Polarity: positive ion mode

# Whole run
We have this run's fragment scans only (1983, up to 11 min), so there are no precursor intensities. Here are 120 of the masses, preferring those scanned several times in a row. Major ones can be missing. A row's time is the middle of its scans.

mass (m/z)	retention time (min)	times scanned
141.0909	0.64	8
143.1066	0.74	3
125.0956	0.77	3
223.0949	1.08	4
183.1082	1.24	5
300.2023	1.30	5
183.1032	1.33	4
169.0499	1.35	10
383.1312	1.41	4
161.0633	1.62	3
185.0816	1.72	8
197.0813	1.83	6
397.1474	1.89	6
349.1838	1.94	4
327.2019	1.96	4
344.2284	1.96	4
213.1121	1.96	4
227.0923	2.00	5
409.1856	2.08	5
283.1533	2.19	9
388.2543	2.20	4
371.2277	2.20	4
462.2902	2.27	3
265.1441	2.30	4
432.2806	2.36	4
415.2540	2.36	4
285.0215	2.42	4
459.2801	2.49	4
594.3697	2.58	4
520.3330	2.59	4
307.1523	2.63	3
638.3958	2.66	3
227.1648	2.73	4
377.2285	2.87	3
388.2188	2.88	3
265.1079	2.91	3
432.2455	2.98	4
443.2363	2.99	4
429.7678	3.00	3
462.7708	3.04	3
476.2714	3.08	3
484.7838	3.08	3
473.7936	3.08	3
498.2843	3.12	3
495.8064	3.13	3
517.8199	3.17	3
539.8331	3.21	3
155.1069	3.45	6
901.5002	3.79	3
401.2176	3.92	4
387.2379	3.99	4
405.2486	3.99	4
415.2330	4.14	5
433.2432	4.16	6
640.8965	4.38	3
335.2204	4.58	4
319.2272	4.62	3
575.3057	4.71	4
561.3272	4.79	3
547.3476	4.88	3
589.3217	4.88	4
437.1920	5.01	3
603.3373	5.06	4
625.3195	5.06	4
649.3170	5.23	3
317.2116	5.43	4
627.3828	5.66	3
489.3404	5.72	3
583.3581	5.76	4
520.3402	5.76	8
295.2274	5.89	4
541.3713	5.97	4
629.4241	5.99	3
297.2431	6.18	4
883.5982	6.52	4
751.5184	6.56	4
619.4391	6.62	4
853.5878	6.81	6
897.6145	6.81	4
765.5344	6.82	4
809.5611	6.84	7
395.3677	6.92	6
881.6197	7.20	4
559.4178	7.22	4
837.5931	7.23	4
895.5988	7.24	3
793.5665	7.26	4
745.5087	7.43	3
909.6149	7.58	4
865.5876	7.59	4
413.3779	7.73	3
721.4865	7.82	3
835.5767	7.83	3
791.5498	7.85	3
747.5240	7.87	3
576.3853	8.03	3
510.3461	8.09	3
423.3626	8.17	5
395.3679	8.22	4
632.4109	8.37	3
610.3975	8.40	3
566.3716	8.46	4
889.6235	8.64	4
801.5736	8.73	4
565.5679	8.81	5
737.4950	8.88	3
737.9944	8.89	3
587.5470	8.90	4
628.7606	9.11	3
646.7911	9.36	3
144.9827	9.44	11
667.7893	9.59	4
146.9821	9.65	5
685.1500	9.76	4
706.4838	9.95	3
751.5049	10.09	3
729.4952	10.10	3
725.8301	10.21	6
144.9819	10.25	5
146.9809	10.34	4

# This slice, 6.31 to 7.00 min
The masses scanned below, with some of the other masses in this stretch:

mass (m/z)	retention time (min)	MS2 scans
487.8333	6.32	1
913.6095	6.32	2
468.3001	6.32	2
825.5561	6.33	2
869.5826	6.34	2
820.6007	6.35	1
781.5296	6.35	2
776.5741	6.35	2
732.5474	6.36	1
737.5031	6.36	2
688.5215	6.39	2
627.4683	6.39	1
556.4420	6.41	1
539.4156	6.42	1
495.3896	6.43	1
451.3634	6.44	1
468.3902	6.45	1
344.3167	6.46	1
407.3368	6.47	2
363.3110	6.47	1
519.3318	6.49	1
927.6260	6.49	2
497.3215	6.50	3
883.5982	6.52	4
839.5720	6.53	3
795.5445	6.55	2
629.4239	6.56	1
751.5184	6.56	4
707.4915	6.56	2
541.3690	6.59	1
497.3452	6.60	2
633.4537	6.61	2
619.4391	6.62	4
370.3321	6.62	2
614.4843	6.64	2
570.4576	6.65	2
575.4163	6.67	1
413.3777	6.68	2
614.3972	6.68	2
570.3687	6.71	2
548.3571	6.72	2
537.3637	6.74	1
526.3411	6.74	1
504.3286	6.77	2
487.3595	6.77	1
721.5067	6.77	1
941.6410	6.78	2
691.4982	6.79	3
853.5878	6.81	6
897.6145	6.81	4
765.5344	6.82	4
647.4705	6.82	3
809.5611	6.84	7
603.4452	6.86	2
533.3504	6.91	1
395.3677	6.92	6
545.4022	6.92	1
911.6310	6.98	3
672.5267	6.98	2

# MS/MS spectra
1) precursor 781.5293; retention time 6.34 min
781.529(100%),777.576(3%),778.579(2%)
Best ion formula, uncertain: C38H78NaO14+. Another ion of the same compound would help confirm this.

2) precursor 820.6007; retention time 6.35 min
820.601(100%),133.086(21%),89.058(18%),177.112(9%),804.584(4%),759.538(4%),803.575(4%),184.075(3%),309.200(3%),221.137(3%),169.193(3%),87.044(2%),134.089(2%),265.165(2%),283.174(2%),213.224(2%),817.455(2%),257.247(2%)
Best ion formula, uncertain: C40H86NO15+. This scan alone may not settle the call.
Peaks:
- 87.044 C4H7O2+
- 133.086 C6H13O3+
- 177.112 C8H17O4+
- 184.075 C12H10NO+
- 221.137 C10H21O5+
- 257.247 C16H33O2+
- 265.165 C12H25O6+
- 283.174 C12H27O7+
- 820.601 C40H86NO15+ (precursor)
Structure candidates for C40H82O15 [M+NH4]+, most likely first:
- CCCCCCCCCCCCOCCOCCOCCOCCOCCOCCOCCOCCOCCOCCOCCOCCOCCOCCO 0.24
- not listed 0.76

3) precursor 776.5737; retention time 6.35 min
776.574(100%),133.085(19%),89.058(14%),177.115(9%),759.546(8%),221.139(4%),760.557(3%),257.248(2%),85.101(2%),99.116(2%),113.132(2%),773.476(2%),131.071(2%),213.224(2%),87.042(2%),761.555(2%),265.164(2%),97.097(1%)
Best ion formula, uncertain: C38H82NO14+. Likely class: Organooxygen compounds.
Peaks:
- 85.101 C6H13+
- 99.116 C7H15+
- 113.132 C8H17+
- 131.071 C6H11O3+
- 133.085 C6H13O3+
- 177.115 C11H15NO+•
- 221.139 C10H21O5+
- 257.248 C16H33O2+
- 265.164 C12H25O6+
- 759.546 C38H79O14+ (NH3 lost)
- 776.574 C38H82NO14+ (precursor)

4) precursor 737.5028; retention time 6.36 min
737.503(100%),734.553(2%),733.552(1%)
Best ion formula, uncertain: C36H74NaO13+. This scan alone may not settle the call.

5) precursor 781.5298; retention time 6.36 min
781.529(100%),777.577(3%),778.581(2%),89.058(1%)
Best ion formula, uncertain: C38H78NaO14+. Another ion of the same compound would help confirm this.

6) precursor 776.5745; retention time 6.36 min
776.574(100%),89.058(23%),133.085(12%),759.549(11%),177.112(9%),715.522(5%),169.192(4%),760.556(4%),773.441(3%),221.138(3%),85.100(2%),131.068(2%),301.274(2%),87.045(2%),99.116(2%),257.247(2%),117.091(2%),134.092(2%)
Best ion formula, uncertain: C38H82NO14+. This scan alone may not settle the call.

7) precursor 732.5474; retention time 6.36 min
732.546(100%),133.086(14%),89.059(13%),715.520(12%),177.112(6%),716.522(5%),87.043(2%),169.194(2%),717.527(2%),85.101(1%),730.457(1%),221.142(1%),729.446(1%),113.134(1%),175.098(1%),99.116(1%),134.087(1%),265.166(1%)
[M+NH4]+ of C36H74O13; a weak lead is CCCCCCCCCCCCOCCOCCOCCOCCOCCOCCOCCOCCOCCOCCOCCOCCO or something close to it. Likely class: Organooxygen compounds.
Peaks:
- 85.101 C6H13+
- 87.043 C4H7O2+
- 89.059 C4H9O2+
- 133.086 C6H13O3+
- 169.194 C12H25+
- 177.112 C8H17O4+
- 715.520 C36H75O13+ (NH3 lost)
- 732.546 C36H78NO13+ (precursor)
Structure candidates for C36H74O13 [M+NH4]+, most likely first:
- CCCCCCCCCCCCOCCOCCOCCOCCOCCOCCOCCOCCOCCOCCOCCOCCO 0.42
- not listed 0.58

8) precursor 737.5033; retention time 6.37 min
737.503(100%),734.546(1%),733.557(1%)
Comes out with scan 7, and the two masses fit one molecule, C36H74O13, as [M+NH4]+ there and [M+Na]+ here. The ion is then C36H74NaO13+.

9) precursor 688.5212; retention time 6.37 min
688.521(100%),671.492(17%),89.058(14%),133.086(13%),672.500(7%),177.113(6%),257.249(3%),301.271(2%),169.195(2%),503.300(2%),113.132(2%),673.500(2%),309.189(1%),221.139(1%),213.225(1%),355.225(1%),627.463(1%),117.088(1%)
[M+NH4]+ of C34H70O12; a weak lead is CCCCCCCCCCCCOCCOCCOCCOCCOCCOCCOCCOCCOCCOCCOCCO or something close to it. This scan alone may not settle the call.
Peaks:
- 113.132 C8H17+
- 133.086 C6H13O3+
- 169.195 C12H25+
- 177.113 C8H17O4+
- 221.139 C10H21O5+
- 355.225 C23H31O3+
- 671.492 C34H71O12+ (NH3 lost)
- 688.521 C34H74NO12+ (precursor)
Structure candidates for C34H70O12 [M+NH4]+, most likely first:
- CCCCCCCCCCCCOCCOCCOCCOCCOCCOCCOCCOCCOCCOCCOCCO 0.39
- CCCCCCCCCOCCOCCOCCOCCOCCOCCOCCOCCOCCOCCOCCOCCC 0.11
- not listed 0.50

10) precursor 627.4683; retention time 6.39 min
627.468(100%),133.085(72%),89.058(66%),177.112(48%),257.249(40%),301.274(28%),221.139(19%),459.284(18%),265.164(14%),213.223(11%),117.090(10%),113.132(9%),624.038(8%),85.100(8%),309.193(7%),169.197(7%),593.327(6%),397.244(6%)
[M+H]+ of C32H66O11; a weak lead is CCCCCCCCCCCCOCCOCCOCCOCCOCCOCCOCCOCCOCCOCCO or something close to it. Likely class: Organooxygen compounds. This scan alone may not settle the call.
Peaks:
- 113.132 C8H17+
- 133.085 C6H13O3+
- 177.112 C8H17O4+
- 221.139 C10H21O5+
- 265.164 C12H25O6+
- 301.274 C18H37O3+
- 397.244 C18H37O9+
- 627.468 C32H67O11+ (precursor)
Structure candidates for C32H66O11 [M+H]+, most likely first:
- CCCCCCCCCCCCOCCOCCOCCOCCOCCOCCOCCOCCOCCOCCO 0.34
- not listed 0.66

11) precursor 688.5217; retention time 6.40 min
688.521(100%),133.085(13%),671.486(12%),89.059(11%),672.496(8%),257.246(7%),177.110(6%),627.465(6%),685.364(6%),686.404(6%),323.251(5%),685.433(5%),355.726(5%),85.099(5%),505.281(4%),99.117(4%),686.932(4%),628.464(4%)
Best ion formula, uncertain: C34H74NO12+.

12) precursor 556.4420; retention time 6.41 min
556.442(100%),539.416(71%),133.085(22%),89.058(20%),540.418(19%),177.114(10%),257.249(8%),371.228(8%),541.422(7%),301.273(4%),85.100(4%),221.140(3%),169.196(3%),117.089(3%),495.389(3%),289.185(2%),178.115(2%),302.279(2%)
C28H62NO9+; most likely C28H58O9 as [M+NH4]+. No structure assigned. Another ion of the same compound would help confirm this.
Peaks:
- 85.100 C6H13+
- 133.085 C6H13O3+
- 177.114 C11H15NO+•
- 301.273 C18H37O3+
- 371.228 C16H35O9+
- 539.416 C28H59O9+ (NH3 lost)
- 556.442 C28H62NO9+ (precursor)

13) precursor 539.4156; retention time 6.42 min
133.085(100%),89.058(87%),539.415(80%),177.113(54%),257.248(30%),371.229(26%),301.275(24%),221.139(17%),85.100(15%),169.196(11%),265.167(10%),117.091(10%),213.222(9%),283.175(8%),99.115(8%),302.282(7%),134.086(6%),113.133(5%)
Appears at about the same time as scan 12, and the two masses fit one molecule, C28H58O9, as [M+NH4]+ there and [M+H]+ here. [M+H]+ of C28H58O9; a weak lead is Octaethylene glycol monododecyl ether, CCCCCCCCCCCCOCCOCCOCCOCCOCCOCCOCCOCCO or something close to it. Likely class: Organooxygen compounds.
Peaks:
- 113.133 C8H17+
- 117.091 C6H13O2+
- 133.085 C6H13O3+
- 177.113 C8H17O4+
- 221.139 C10H21O5+
- 257.248 C16H33O2+
- 283.175 C12H27O7+
- 371.229 C16H35O9+
- 539.415 C28H59O9+ (precursor)

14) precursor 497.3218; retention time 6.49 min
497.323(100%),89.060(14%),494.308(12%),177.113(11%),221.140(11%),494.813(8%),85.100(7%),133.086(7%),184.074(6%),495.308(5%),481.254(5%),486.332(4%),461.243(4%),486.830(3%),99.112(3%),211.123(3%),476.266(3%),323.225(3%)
Small ions: 133.086 C6H13O3+, 89.060 C4H9O2+.

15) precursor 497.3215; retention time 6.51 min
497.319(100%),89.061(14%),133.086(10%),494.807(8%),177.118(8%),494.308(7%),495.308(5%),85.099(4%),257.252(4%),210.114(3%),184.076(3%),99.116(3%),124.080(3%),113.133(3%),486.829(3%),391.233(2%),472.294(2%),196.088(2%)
Small ions: 133.086 C6H13O3+, 113.133 C8H17+, 99.116 C7H15+.

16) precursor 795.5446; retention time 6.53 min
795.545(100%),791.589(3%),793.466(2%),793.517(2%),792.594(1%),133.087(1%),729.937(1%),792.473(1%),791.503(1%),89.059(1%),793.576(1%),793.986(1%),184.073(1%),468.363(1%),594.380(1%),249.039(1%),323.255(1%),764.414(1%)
Best ion formula, uncertain: C39H80NaO14+. Another ion of the same compound would help confirm this.

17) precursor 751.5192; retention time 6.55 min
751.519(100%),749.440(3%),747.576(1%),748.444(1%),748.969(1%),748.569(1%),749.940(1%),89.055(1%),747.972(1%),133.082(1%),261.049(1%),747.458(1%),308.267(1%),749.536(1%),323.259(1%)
Best ion formula, uncertain: C37H76NaO13+. Another ion of the same compound would help confirm this.

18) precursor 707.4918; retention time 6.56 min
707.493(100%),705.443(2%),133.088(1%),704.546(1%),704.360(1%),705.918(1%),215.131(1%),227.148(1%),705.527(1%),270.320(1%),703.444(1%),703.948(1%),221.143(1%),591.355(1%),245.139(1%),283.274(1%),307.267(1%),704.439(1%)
Best ion formula, uncertain: C35H72NaO12+. Another ion of the same compound would help confirm this.

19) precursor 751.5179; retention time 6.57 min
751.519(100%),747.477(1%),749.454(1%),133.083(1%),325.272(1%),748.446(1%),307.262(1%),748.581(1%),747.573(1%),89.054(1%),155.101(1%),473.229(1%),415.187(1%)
Best ion formula, uncertain: C37H76NaO13+. Another ion of the same compound would help confirm this.

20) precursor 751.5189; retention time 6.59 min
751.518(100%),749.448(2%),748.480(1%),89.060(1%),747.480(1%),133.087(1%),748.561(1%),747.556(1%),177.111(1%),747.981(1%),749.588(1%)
Best ion formula, uncertain: C37H76NaO13+. Another ion of the same compound would help confirm this.

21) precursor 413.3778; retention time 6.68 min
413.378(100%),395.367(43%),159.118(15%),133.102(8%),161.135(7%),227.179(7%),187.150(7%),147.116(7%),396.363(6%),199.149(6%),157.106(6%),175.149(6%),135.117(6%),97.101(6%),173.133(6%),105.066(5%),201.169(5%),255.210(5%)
Ion formula C29H49O+; adduct and structure open. Likely class: Steroids and steroid derivatives.
Peaks:
- 97.101 C7H13+
- 135.117 C10H15+
- 147.116 C11H15+
- 173.133 C13H17+
- 199.149 C15H19+
- 227.179 C17H23+
- 255.210 C19H27+
- 395.367 C29H47+ (H2O lost)
- 413.378 C29H49O+ (precursor)

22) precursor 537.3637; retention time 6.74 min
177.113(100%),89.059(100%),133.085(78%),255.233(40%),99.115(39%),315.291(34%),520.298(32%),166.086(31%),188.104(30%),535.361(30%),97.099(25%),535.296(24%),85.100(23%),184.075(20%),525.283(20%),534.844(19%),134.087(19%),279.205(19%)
Small ions: 166.086 C9H12NO2+, 89.059 C4H9O2+, 85.100 C6H13+.

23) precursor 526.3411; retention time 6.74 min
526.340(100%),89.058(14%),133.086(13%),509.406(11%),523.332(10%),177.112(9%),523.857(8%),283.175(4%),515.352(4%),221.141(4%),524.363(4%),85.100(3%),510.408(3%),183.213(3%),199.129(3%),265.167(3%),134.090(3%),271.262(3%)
Small ions: 133.086 C6H13O3+.

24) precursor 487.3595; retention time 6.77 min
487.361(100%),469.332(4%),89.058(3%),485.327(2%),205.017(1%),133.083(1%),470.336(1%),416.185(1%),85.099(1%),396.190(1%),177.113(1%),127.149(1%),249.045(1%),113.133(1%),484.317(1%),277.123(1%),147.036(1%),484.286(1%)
Best ion formula, uncertain: C25H52NaO7+. This scan alone may not settle the call.

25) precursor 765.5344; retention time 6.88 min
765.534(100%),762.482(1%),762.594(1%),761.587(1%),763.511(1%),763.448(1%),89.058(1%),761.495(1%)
Best ion formula, uncertain: C38H78NaO13+. Another ion of the same compound would help confirm this.

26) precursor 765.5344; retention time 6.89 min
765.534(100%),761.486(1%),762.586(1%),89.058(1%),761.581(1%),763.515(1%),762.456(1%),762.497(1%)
Best ion formula, uncertain: C38H78NaO13+. Another ion of the same compound would help confirm this.

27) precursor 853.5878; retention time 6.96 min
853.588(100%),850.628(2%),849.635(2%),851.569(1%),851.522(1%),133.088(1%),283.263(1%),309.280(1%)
Best ion formula, uncertain: C42H86NaO15+. Another ion of the same compound would help confirm this.

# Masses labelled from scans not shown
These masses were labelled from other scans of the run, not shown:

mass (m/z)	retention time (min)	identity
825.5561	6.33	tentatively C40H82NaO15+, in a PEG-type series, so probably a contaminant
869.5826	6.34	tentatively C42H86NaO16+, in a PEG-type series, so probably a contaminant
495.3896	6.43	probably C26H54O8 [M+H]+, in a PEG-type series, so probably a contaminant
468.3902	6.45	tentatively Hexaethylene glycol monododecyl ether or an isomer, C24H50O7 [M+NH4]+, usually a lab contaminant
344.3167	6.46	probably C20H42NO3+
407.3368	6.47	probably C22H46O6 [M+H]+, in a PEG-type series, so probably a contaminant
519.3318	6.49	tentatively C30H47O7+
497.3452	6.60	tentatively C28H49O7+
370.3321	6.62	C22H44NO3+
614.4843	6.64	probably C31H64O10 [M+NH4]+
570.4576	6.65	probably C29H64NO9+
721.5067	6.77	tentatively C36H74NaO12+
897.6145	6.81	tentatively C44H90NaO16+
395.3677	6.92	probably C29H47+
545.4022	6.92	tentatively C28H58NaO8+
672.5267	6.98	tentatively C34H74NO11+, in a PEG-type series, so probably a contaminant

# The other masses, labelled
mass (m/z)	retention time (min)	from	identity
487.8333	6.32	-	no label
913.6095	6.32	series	probably a PEG-type polymer or detergent, one of a series with steps of C2H4O
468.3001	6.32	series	probably a PEG-type polymer or detergent, one of a series with steps of C2H4O
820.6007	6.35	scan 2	tentatively C40H86NO15+
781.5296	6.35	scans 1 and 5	tentatively C38H78NaO14+, in a PEG-type series, so probably a contaminant
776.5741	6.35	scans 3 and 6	tentatively C38H82NO14+
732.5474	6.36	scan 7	tentatively CCCCCCCCCCCCOCCOCCOCCOCCOCCOCCOCCOCCOCCOCCOCCOCCO or an isomer, C36H74O13 [M+NH4]+, usually a lab contaminant
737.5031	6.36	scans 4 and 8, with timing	probably [M+Na]+ of the molecule that gives 732.5474 (C36H74O13), usually a lab contaminant
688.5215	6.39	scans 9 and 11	tentatively CCCCCCCCCCCCOCCOCCOCCOCCOCCOCCOCCOCCOCCOCCOCCO or an isomer, C34H70O12 [M+NH4]+, usually a lab contaminant
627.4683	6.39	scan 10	tentatively CCCCCCCCCCCCOCCOCCOCCOCCOCCOCCOCCOCCOCCOCCO or an isomer, C32H66O11 [M+H]+, usually a lab contaminant
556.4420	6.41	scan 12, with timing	probably [M+NH4]+ of the molecule that gives 539.4156 (tentatively Octaethylene glycol monododecyl ether or an isomer), usually a lab contaminant
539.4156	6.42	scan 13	tentatively Octaethylene glycol monododecyl ether or an isomer, C28H58O9 [M+H]+, usually a lab contaminant
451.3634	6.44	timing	probably [M+H]+ of the molecule that gives 468.3902 (tentatively Hexaethylene glycol monododecyl ether or an isomer), usually a lab contaminant
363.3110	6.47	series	probably a PEG-type polymer or detergent, one of a series with steps of C2H4O
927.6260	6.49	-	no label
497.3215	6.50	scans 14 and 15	no label
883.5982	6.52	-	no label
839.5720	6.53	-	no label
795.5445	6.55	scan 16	tentatively C39H80NaO14+
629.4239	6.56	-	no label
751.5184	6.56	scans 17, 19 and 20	tentatively C37H76NaO13+
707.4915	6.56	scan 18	tentatively C35H72NaO12+
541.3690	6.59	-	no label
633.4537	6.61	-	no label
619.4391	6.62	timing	probably [M+Na]+ of the molecule that gives 614.4843 (C31H64O10)
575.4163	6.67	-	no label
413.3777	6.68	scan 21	C29H49O+
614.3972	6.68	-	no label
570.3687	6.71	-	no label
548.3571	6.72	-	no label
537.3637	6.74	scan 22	no label
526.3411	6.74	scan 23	no label
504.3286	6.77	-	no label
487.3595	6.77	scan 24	tentatively C25H52NaO7+
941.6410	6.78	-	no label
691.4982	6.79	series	probably a PEG-type polymer or detergent, one of a series with steps of C2H4O
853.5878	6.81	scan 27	tentatively C42H86NaO15+
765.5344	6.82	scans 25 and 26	tentatively C38H78NaO13+
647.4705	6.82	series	probably a PEG-type polymer or detergent, one of a series with steps of C2H4O
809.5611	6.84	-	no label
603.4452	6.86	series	probably a PEG-type polymer or detergent, one of a series with steps of C2H4O
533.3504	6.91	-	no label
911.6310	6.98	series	probably a PEG-type polymer or detergent, one of a series with steps of C2H4O

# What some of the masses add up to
- At 6.36 min, 2 masses probably come from one molecule, tentatively CCCCCCCCCCCCOCCOCCOCCOCCOCCOCCOCCOCCOCCOCCOCCOCCO or an isomer (C36H74O13), usually a lab contaminant: 732.5474 [M+NH4]+ and 737.5031 [M+Na]+.
- At 6.42 min, 2 masses probably come from one molecule, tentatively Octaethylene glycol monododecyl ether or an isomer (C28H58O9), usually a lab contaminant: 539.4156 [M+H]+ and 556.4420 [M+NH4]+.
- At 6.45 min, 2 masses probably come from one molecule, tentatively Hexaethylene glycol monododecyl ether or an isomer (C24H50O7), usually a lab contaminant: 468.3902 [M+NH4]+ and 451.3634 [M+H]+.
- At 6.64 min, 2 masses probably come from one molecule, C31H64O10: 614.4843 [M+NH4]+ and 619.4391 [M+Na]+.